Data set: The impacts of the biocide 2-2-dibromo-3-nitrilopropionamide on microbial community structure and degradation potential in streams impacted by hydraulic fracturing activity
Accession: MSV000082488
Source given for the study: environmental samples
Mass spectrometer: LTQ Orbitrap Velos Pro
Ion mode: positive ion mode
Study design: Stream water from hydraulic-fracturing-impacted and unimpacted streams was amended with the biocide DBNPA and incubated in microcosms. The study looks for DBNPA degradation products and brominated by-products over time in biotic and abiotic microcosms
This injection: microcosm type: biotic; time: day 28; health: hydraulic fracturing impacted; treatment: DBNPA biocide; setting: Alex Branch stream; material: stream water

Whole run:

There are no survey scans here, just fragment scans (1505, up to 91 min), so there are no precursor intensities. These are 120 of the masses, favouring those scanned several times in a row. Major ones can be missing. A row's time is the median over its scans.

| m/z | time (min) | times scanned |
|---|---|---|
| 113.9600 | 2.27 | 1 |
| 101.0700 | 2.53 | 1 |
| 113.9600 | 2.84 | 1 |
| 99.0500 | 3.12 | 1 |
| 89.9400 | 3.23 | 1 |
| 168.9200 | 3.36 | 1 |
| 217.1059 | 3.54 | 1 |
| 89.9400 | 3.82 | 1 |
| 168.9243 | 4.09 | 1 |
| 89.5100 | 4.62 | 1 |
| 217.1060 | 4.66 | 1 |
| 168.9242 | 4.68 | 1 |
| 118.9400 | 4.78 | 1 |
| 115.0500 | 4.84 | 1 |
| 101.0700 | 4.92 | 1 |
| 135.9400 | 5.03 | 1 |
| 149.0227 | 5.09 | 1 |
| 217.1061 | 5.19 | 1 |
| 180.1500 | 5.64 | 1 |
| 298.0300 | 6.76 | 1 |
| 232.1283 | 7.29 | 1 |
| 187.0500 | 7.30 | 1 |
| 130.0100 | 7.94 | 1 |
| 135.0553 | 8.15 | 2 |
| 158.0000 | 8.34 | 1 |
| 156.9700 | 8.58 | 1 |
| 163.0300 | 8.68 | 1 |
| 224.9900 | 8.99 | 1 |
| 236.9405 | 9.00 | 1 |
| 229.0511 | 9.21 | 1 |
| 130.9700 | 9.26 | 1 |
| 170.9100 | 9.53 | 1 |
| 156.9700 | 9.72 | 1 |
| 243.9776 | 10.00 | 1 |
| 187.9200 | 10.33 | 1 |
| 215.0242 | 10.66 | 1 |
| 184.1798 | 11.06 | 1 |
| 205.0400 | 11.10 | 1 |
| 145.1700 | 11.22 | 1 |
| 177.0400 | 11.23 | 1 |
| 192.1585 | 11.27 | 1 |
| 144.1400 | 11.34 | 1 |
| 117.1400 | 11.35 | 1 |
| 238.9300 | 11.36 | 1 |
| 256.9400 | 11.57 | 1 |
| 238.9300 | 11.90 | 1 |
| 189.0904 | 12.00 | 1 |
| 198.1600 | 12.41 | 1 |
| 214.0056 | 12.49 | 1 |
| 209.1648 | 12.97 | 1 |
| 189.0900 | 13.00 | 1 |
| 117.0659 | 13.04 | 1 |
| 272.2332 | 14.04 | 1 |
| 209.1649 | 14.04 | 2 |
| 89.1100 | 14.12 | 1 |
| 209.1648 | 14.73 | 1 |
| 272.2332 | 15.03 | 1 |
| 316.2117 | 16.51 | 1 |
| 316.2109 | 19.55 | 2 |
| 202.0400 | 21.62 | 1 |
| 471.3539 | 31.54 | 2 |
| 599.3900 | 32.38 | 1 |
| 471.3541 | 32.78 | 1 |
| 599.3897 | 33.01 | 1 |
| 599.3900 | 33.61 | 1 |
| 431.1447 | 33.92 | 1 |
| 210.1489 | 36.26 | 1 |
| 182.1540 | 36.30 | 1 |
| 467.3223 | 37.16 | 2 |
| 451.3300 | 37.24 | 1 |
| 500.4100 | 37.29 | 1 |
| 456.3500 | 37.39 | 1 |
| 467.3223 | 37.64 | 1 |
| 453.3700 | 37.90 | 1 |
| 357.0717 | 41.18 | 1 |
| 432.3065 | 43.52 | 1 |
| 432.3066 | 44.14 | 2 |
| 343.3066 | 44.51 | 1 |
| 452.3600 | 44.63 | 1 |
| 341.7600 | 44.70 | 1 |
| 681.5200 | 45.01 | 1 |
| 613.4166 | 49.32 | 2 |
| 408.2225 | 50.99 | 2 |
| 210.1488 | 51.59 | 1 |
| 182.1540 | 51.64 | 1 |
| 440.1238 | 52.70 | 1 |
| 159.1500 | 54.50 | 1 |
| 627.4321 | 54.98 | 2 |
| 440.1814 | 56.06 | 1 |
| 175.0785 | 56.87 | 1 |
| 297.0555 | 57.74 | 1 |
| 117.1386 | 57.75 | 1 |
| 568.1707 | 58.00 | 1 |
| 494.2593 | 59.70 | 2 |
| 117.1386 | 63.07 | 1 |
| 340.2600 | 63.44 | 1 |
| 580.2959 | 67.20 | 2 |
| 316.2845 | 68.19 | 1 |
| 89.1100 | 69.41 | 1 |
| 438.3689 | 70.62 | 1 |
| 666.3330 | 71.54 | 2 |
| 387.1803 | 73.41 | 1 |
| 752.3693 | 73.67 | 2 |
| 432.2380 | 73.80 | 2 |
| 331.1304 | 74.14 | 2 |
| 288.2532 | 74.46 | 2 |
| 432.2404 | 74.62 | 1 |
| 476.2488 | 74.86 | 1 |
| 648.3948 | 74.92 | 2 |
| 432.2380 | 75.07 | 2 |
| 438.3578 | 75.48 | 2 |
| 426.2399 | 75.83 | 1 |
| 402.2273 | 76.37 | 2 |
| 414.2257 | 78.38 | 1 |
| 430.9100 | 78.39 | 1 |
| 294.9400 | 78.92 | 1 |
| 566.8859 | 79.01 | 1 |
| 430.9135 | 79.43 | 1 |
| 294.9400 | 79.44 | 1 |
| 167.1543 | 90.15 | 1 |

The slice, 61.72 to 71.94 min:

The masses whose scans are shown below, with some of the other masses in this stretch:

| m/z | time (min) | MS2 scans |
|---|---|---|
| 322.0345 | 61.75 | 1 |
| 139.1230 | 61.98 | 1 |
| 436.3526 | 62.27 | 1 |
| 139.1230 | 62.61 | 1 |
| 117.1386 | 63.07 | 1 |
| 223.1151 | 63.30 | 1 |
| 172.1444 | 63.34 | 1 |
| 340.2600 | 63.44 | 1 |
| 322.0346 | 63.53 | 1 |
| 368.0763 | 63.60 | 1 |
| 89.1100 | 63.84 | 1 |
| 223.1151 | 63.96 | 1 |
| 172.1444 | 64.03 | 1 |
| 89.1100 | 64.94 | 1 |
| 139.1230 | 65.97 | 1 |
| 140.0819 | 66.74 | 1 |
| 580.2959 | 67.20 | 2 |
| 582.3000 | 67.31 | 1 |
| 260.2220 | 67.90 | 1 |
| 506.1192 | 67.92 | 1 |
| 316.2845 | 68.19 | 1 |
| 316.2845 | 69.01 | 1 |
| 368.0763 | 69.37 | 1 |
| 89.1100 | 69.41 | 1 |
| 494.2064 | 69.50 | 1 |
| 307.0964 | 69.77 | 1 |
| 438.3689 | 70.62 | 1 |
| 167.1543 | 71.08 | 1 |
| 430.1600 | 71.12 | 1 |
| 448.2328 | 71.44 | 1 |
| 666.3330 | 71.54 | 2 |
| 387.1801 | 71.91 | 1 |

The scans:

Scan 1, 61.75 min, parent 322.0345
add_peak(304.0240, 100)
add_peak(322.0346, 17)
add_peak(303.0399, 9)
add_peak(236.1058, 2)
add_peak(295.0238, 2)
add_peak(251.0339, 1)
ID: Losses from the precursor: H2O to 304.0240. Ranked ion formulas (unconfirmed): C12H13NNaO6S+ 0.10; C9H12N3O8S+ 0.09. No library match.

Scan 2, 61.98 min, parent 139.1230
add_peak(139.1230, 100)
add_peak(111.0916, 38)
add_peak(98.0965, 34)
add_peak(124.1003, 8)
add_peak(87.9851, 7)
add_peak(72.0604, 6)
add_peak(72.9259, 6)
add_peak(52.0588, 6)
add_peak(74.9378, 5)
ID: Losses from the precursor: C2H4 to 111.0916. Ranked ion formulas (unconfirmed): C8H15N2+ 0.53. The first would be C8H14N2 as [M+H]+. If C8H15N2+: fragments: 111.0916 C6H11N2+, 98.0965 C6H12N+. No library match.

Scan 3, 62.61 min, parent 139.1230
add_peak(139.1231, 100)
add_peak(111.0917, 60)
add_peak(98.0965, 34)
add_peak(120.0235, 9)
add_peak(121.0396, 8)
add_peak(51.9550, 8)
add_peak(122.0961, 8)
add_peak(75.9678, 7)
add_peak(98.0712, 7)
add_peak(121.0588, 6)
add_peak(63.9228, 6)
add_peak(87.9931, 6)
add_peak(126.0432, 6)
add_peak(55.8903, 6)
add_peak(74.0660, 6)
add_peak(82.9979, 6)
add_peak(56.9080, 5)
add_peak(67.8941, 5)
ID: Ion formula probably C8H15N2+.
Peak formulas, by exact mass:
  139.1231 = C8H15N2+ (precursor)
  122.0961 = C8H12N+ loss of NH3
  111.0917 = C6H11N2+ loss of C2H4
  98.0965 = C6H12N+ loss of C2H3N

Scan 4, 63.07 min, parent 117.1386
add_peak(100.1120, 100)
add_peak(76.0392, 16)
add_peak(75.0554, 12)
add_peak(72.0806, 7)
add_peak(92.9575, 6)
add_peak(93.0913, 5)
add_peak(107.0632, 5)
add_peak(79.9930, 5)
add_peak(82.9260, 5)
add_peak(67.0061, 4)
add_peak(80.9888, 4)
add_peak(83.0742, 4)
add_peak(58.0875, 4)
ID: Ion formula probably C6H17N2+. This spectrum alone may not be enough to confirm it.
Ranked candidates for C6H16N2 [M+H]+:
  1,6-Hexanediamine, NCCCCCCN (0.19)
  other (0.81)
Peak formulas, by exact mass:
  100.1120 = C6H14N+ loss of NH3
  72.0806 = C4H10N+ loss of C2H7N

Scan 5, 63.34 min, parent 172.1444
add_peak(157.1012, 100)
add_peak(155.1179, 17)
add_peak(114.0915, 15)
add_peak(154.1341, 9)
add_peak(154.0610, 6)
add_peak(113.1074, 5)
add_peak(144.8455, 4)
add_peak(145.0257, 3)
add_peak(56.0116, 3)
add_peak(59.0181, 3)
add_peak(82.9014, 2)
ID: Likely formula C8H17N3O ([M+H]+, ion C8H18N3O+). Some main peaks are unassigned, so the spectrum may be mixed.

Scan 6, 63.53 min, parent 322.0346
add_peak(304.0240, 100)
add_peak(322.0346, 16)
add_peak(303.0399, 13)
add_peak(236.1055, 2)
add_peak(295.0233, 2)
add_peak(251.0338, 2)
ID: Losses from the precursor: H2O to 304.0240. Ranked ion formulas (unconfirmed): C12H13NNaO6S+ 0.11. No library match.

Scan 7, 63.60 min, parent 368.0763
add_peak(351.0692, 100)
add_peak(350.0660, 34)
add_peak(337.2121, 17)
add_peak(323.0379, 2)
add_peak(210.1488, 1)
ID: Losses from the precursor: H2O to 350.0660. Ranked ion formulas (unconfirmed): C14H19KNO8+ 0.09. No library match.

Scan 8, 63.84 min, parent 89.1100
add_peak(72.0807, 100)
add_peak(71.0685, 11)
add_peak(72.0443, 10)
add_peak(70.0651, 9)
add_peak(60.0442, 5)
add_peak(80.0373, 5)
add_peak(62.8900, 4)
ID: No confident formula. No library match.

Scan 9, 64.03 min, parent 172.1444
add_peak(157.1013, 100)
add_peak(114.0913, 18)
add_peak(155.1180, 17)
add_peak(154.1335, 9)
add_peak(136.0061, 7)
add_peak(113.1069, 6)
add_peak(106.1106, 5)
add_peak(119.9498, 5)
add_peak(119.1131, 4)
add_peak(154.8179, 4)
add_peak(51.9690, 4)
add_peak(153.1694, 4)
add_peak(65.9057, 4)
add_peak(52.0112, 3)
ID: Ion formula probably C8H18N3O+. This spectrum alone may not be enough to confirm it. Some main peaks are unassigned, so the spectrum may be mixed.

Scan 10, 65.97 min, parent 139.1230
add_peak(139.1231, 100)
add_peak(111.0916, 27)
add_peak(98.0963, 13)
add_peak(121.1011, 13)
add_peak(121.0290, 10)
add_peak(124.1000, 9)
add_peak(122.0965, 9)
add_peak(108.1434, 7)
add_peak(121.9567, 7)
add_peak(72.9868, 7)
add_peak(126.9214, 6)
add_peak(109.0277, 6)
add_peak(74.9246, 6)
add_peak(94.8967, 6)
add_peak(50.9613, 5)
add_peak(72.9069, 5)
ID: Ion formula probably C8H15N2+.

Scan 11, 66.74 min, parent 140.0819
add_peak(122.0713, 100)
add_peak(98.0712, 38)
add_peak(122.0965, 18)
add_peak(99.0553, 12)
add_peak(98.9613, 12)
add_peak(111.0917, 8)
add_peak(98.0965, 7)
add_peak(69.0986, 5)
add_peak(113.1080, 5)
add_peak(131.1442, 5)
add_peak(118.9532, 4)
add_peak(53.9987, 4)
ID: Losses from the precursor: H2O to 122.0713, C2H2O to 98.0712. Ranked ion formulas (unconfirmed): C6H10N3O+ 0.62. The first would be C6H9N3O as [M+H]+. If C6H10N3O+: fragment formulas: 122.0713 C6H8N3+, 99.0553 C4H7N2O+, 98.0712 C4H8N3+. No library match.

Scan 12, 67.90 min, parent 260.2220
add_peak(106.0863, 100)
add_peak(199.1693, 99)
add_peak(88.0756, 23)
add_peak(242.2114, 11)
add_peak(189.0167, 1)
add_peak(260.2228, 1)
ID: [M+H]+ of C14H29NO3; a weak lead is N,N-bis(2-hydroxyethyl)decanamide, CCCCCCCCCC(=O)N(CCO)CCO or something close to it.
Ranked candidates for C14H29NO3 [M+H]+:
  N,N-bis(2-hydroxyethyl)decanamide, CCCCCCCCCC(=O)N(CCO)CCO (0.45)
  other (0.55)
Peak formulas, by exact mass:
  260.2228 = C14H30NO3+ (precursor)
  242.2114 = C14H28NO2+ loss of H2O
  199.1693 = C12H23O2+ loss of C2H7NO
  106.0863 = C4H12NO2+ loss of C10H18O
  88.0756 = C4H10NO+ loss of C10H20O2

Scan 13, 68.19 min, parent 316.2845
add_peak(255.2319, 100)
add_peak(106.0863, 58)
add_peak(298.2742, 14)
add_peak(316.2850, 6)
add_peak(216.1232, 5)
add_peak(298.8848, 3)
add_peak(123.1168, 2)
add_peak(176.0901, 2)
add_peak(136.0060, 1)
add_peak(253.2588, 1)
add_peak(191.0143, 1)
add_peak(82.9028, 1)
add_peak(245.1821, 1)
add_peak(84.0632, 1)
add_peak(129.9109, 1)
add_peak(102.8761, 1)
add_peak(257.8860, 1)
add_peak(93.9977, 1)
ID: [M+H]+ of C18H37NO3; a weak lead is N,N-bis(2-hydroxyethyl)tetradecanamide, CCCCCCCCCCCCCC(=O)N(CCO)CCO or something close to it. Likely class: Fatty Acyls.
Ranked candidates for C18H37NO3 [M+H]+:
  N,N-bis(2-hydroxyethyl)tetradecanamide, CCCCCCCCCCCCCC(=O)N(CCO)CCO (0.42)
  other (0.58)
Peak formulas, by exact mass:
  316.2850 = C18H38NO3+ (precursor)
  298.2742 = C18H36NO2+ loss of H2O
  255.2319 = C16H31O2+ loss of C2H7NO
  106.0863 = C4H12NO2+

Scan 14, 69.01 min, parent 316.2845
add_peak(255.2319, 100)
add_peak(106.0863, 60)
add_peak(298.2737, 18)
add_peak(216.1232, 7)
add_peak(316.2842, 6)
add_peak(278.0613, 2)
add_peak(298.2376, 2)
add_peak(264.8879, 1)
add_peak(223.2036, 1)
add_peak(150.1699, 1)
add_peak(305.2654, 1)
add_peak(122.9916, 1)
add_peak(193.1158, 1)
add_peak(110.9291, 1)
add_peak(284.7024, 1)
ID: [M+H]+ of C18H37NO3; a weak lead is N,N-bis(2-hydroxyethyl)tetradecanamide, CCCCCCCCCCCCCC(=O)N(CCO)CCO or something close to it.
Ranked candidates for C18H37NO3 [M+H]+:
  N,N-bis(2-hydroxyethyl)tetradecanamide, CCCCCCCCCCCCCC(=O)N(CCO)CCO (0.43)
  other (0.57)
Peak formulas, by exact mass:
  316.2842 = C18H38NO3+ (precursor)
  298.2737 = C18H36NO2+ loss of H2O
  255.2319 = C16H31O2+ loss of C2H7NO
  106.0863 = C4H12NO2+

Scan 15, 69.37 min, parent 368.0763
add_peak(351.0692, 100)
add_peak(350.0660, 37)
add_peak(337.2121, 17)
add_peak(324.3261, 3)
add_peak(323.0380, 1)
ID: Losses from the precursor: H2O to 350.0660. Ranked ion formulas (unconfirmed): C14H19KNO8+ 0.24. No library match.

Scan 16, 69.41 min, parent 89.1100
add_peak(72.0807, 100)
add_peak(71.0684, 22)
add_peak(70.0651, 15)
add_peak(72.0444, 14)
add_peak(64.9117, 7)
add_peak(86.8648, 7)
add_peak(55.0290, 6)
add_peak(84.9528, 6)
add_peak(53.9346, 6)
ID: No confident formula. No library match.

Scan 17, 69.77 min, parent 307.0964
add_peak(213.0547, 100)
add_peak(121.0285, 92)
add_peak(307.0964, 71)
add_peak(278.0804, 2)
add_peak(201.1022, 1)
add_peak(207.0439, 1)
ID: Likely formula C19H14O4 ([M+H]+, ion C19H15O4+).
Peak formulas, by exact mass:
  307.0964 = C19H15O4+ (precursor)
  213.0547 = C13H9O3+ loss of C6H6O
  121.0285 = C7H5O2+ loss of C12H10O2

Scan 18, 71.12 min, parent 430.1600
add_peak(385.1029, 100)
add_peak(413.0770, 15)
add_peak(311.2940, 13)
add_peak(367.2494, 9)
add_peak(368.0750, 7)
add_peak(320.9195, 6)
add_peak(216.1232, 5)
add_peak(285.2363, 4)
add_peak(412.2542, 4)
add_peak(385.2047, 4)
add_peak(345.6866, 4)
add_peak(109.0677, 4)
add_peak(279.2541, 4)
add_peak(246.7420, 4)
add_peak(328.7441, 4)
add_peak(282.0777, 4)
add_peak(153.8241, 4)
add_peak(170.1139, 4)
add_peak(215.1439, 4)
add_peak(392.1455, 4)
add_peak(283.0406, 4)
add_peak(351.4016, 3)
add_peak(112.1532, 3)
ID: Ion formula probably C21H24N3O7+.
Ranked candidates for C21H23N3O7 [M+H]+:
  Amicycline, CN(C)C1C(=O)C(C(N)=O)=C(O)C2(O)C(=O)C3=C(O)c4c(ccc(N)c4O)CC3CC12 (0.20)
  other (0.80)
Peak formulas, by exact mass:
  385.1029 = C19H17N2O7+ loss of C2H7N
  216.1232 = C10H18NO4+

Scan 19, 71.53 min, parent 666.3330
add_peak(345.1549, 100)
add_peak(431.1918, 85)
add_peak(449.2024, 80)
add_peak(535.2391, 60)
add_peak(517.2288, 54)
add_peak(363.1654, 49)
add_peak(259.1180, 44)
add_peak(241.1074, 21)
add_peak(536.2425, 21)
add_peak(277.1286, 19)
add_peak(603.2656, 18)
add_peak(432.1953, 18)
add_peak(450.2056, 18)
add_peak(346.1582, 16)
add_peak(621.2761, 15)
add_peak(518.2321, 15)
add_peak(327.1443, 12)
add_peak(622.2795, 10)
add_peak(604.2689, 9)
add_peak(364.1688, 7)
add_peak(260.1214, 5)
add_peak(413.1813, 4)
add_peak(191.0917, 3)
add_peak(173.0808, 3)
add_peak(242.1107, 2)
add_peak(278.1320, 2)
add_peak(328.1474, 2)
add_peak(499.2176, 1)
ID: Likely formula C30H48O15 ([M+NH4]+, ion C30H52NO15+). Likely class: Carboxylic acids and derivatives.
Ranked candidates for C30H48O15 [M+NH4]+:
  CCOC(=O)CC(C)OC(=O)CC(C)OC(=O)CC(C)OC(=O)CC(C)OC(=O)CC(C)OC(=O)CC(C)OC(=O)CC(C)O (in silico) (0.17)
  other (0.83)
Peak formulas, by exact mass:
  621.2761 = C28H45O15+ loss of C2H7N
  603.2656 = C28H43O14+
  535.2391 = C24H39O13+ loss of C6H13NO2
  517.2288 = C24H37O12+ loss of C6H15NO3
  449.2024 = C20H33O11+
  431.1918 = C20H31O10+
  363.1654 = C16H27O9+
  345.1549 = C16H25O8+
  327.1443 = C16H23O7+
  277.1286 = C12H21O7+
  259.1180 = C12H19O6+
  241.1074 = C12H17O5+

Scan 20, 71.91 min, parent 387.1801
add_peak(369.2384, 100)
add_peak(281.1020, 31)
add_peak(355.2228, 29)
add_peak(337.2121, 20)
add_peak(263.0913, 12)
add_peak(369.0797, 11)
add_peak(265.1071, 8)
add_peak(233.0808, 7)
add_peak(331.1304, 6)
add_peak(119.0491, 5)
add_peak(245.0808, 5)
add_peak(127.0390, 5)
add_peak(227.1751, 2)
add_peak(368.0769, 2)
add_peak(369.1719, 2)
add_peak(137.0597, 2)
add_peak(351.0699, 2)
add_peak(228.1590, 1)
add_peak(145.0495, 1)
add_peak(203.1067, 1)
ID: Ion formula probably C22H27O6+. This spectrum alone may not be enough to confirm it. Some main peaks are unassigned, so the spectrum may be mixed.

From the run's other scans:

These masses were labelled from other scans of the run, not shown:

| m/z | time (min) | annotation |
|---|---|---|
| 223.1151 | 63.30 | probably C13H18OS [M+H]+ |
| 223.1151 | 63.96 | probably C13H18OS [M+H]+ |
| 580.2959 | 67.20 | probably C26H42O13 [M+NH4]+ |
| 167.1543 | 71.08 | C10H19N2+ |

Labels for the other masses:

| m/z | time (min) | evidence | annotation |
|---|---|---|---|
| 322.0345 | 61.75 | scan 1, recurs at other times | unknown (perhaps background, or a peak's tail) |
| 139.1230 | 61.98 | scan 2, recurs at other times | unknown (perhaps background, or a peak's tail) |
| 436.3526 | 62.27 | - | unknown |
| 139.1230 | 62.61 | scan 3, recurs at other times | tentatively C8H15N2+ (perhaps background, or a peak's tail) |
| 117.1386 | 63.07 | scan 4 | tentatively C6H17N2+ |
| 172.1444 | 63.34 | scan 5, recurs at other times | probably C8H17N3O [M+H]+ (the spectrum may be mixed) (perhaps background, or a peak's tail) |
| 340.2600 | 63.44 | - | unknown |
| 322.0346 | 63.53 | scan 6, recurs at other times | unknown (perhaps background, or a peak's tail) |
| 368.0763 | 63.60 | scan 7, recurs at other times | unknown (perhaps background, or a peak's tail) |
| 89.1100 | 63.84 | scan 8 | unknown |
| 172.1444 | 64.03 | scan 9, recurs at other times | tentatively C8H18N3O+ (the spectrum may be mixed) (perhaps background, or a peak's tail) |
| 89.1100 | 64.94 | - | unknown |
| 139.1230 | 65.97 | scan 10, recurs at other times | tentatively C8H15N2+ (perhaps background, or a peak's tail) |
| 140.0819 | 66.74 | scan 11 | unknown |
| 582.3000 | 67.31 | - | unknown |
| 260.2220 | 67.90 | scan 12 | tentatively N,N-bis(2-hydroxyethyl)decanamide or an isomer, C14H29NO3 [M+H]+, usually a lab contaminant |
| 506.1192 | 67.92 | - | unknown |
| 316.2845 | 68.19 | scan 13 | tentatively N,N-bis(2-hydroxyethyl)tetradecanamide or an isomer, C18H37NO3 [M+H]+, usually a lab contaminant |
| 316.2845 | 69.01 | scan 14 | tentatively N,N-bis(2-hydroxyethyl)tetradecanamide or an isomer, C18H37NO3 [M+H]+, usually a lab contaminant |
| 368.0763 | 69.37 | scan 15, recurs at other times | unknown (perhaps background, or a peak's tail) |
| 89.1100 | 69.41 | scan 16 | unknown |
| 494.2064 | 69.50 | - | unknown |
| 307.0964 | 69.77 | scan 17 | probably C19H14O4 [M+H]+ |
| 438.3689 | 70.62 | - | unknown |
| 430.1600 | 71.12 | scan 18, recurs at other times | tentatively C21H24N3O7+ (perhaps background, or a peak's tail) |
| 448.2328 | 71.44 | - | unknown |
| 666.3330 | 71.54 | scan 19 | probably C30H48O15 [M+NH4]+ |
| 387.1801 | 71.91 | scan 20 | tentatively C22H27O6+ (the spectrum may be mixed) |